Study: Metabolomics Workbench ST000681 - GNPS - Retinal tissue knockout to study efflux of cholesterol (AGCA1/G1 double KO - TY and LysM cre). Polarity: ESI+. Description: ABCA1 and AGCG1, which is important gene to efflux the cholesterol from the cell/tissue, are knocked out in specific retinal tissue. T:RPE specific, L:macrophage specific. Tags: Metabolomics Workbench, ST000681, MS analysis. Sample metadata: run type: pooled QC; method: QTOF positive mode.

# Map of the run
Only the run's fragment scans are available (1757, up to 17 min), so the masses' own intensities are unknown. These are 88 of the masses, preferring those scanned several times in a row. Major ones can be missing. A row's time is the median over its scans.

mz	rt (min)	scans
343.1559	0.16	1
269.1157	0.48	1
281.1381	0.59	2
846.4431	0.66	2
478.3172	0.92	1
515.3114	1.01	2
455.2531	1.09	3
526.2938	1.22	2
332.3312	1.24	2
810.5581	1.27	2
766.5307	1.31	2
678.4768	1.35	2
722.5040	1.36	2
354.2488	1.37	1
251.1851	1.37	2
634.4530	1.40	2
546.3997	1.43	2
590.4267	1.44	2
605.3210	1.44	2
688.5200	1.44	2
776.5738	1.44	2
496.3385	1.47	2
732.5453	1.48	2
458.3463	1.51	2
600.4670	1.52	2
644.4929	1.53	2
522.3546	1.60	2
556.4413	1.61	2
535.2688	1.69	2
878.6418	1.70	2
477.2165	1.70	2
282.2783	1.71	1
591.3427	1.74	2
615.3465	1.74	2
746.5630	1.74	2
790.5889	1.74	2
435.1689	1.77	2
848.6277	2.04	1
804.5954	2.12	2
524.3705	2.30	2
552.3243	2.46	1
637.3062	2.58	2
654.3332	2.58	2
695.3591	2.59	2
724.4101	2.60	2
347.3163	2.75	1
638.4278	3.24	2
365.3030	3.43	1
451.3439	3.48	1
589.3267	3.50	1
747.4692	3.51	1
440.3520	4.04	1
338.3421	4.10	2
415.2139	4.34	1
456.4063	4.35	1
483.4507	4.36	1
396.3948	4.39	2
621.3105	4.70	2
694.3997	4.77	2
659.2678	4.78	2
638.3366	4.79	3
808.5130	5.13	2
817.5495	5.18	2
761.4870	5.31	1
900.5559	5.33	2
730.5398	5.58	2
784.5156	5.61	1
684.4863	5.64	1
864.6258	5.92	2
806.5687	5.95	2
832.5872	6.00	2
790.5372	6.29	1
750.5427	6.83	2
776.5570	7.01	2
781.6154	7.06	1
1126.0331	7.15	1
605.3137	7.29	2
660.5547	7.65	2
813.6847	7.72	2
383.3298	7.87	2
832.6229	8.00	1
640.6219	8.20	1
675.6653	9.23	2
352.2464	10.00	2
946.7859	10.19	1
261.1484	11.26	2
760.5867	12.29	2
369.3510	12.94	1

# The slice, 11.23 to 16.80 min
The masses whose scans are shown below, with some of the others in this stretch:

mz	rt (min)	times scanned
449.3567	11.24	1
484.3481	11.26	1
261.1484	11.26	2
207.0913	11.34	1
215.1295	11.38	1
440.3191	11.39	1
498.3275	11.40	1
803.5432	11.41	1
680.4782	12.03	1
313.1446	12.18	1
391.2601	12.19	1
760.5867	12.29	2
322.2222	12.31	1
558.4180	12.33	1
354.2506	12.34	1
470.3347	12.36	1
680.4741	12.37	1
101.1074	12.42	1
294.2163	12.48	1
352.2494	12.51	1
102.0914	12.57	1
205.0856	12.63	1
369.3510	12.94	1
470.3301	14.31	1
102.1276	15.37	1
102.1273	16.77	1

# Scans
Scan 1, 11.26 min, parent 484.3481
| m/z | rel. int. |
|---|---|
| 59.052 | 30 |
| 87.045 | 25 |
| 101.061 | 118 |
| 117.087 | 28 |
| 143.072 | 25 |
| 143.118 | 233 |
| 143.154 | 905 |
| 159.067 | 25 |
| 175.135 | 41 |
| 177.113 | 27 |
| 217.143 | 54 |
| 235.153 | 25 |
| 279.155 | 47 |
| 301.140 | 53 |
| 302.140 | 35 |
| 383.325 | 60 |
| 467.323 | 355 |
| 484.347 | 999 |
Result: Precursor loses NH3 to 467.323. Small ions: 143.154 C8H19N2+, 143.118 C7H15N2O+. Tentative formulas, best first: C27H47N3NaO3+, score 0.13. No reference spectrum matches.

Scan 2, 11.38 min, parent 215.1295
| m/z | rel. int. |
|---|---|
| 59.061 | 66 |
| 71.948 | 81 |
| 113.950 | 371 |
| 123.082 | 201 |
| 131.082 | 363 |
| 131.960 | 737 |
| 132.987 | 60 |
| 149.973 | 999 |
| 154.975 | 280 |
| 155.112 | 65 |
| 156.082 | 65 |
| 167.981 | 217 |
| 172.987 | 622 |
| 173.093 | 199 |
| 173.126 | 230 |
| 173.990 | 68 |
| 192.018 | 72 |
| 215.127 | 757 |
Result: Small ions: 156.082 C11H10N+, 59.061 C2H7N2+. No confident formula. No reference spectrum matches.

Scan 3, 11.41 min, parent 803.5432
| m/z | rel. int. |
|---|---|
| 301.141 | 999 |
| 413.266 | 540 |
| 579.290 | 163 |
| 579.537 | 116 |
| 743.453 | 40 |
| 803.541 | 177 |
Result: Ion formula probably C48H76NaO8+.
Peaks:
301.141 C16H22NaO4+
579.290 C32H44NaO8+
579.537 C37H71O4+
803.541 precursor

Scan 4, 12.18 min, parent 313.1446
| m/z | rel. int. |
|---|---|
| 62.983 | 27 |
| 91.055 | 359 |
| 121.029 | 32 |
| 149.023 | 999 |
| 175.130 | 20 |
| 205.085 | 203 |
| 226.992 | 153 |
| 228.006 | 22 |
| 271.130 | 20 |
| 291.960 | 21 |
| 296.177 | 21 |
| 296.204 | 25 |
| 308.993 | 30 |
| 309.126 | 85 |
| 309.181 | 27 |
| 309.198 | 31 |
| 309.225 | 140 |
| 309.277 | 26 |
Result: Small ions: 91.055 C7H7+. Possible markers: 91.055 (benzyl or tropylium). Tentative formulas, best first: C19H21O4+, score 0.25. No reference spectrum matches.

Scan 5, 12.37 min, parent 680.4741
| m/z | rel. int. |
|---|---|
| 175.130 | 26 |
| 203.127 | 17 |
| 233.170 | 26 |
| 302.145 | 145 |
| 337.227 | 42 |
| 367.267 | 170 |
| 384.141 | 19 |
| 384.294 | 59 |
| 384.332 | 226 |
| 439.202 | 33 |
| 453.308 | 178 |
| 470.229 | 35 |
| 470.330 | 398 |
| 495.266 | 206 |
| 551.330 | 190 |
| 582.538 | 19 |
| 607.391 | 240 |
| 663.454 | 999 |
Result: Likely Tris(2,4-di-tert-butylphenyl)phosphate, CC(C)(C)c1ccc(OP(=O)(Oc2ccc(C(C)(C)C)cc2C(C)(C)C)Oc2ccc(C(C)(C)C)cc2C(C)(C)C)c(C(C)(C)C)c1 or a close isomer (C42H63O4P, [M+NH4]+). Likely class: Organic phosphoric acids and derivatives.
Peaks:
495.266 C30H40O4P+
551.330 C34H48O4P+
607.391 C38H56O4P+ (loss of C4H11N)
663.454 C42H64O4P+ (loss of NH3)
Chance of each structure for C42H63O4P [M+NH4]+:
Tris(2,4-di-tert-butylphenyl)phosphate, CC(C)(C)c1ccc(OP(=O)(Oc2ccc(C(C)(C)C)cc2C(C)(C)C)Oc2ccc(C(C)(C)C)cc2C(C)(C)C)c(C(C)(C)C)c1, p=0.33
tris(3,5-ditert-butylphenyl) phosphate, CC(C)(C)c1cc(OP(=O)(Oc2cc(C(C)(C)C)cc(C(C)(C)C)c2)Oc2cc(C(C)(C)C)cc(C(C)(C)C)c2)cc(C(C)(C)C)c1, p=0.04
other, p=0.63

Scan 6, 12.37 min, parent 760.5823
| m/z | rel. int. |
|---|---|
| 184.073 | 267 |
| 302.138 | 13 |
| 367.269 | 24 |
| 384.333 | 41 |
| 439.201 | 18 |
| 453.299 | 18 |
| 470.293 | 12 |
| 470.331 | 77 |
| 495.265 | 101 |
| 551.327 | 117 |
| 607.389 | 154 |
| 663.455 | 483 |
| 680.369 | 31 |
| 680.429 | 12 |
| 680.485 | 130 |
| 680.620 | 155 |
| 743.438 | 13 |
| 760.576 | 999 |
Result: Fragments are those of a phosphatidylcholine. Mass fits PC 34:1, C42H82NO8P, as [M+H]+.
Peaks:
184.073 C5H15NO4P+
680.620 C42H82NO5+ (loss of HPO3)
760.576 precursor

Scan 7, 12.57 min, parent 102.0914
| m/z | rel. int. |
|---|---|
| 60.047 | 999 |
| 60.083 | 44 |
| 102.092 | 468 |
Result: Ion formula probably C5H12NO+. Much of the strong signal is not assigned to this ion.

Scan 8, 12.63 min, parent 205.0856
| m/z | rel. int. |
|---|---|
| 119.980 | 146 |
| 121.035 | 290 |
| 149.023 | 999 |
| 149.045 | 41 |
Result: Composition C12H13O3+; not identified further.
Peaks:
149.023 C8H5O3+ (loss of C4H8)

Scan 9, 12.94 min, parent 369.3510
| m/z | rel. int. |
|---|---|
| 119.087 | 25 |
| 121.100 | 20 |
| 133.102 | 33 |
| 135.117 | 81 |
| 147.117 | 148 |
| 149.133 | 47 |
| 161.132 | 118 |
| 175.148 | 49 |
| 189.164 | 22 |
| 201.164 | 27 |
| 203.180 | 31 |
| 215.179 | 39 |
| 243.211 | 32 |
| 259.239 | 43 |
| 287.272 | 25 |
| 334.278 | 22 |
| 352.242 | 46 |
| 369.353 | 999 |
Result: Composition C27H45+; not identified further. Likely class: Steroids and steroid derivatives.
Peaks:
121.100 C9H13+
133.102 C10H13+
135.117 C10H15+
147.117 C11H15+
149.133 C11H17+
161.132 C12H17+
175.148 C13H19+
189.164 C14H21+
201.164 C15H21+
203.180 C15H23+
215.179 C16H23+
243.211 C18H27+
287.272 C21H35+ (loss of C6H10)
369.353 precursor

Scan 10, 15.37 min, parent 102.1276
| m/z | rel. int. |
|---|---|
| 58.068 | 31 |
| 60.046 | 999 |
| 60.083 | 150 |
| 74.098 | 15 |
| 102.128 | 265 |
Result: Ion formula probably C6H16N+. Much of the strong signal is not assigned to this ion.

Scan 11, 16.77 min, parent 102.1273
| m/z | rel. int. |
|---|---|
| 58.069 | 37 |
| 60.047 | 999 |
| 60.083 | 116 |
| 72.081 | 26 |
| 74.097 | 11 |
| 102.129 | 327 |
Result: Ion formula probably C6H16N+. Much of the strong signal is not assigned to this ion.

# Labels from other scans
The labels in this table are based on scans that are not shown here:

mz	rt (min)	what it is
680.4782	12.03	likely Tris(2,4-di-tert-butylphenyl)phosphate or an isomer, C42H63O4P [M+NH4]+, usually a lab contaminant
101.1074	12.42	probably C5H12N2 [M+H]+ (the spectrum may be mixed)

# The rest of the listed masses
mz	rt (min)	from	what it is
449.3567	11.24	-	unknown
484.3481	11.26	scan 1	unknown
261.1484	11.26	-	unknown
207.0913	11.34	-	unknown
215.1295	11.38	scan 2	unknown
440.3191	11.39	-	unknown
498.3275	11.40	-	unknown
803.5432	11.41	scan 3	tentatively C48H76NaO8+
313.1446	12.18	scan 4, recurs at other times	unknown (perhaps background, or a peak's tail)
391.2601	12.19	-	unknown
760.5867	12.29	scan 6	PC 34:1, C42H82NO8P [M+H]+
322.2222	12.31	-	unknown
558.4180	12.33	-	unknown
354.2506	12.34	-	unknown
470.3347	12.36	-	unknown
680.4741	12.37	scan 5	likely Tris(2,4-di-tert-butylphenyl)phosphate or an isomer, C42H63O4P [M+NH4]+, usually a lab contaminant
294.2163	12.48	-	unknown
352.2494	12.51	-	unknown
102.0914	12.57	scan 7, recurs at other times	tentatively C5H12NO+ (the spectrum may be mixed) (perhaps background, or a peak's tail)
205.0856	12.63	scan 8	C12H13O3+
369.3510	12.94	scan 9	C27H45+
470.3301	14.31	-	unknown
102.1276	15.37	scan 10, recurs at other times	tentatively C6H16N+ (the spectrum may be mixed) (perhaps background, or a peak's tail)
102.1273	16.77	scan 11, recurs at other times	tentatively C6H16N+ (the spectrum may be mixed) (perhaps background, or a peak's tail)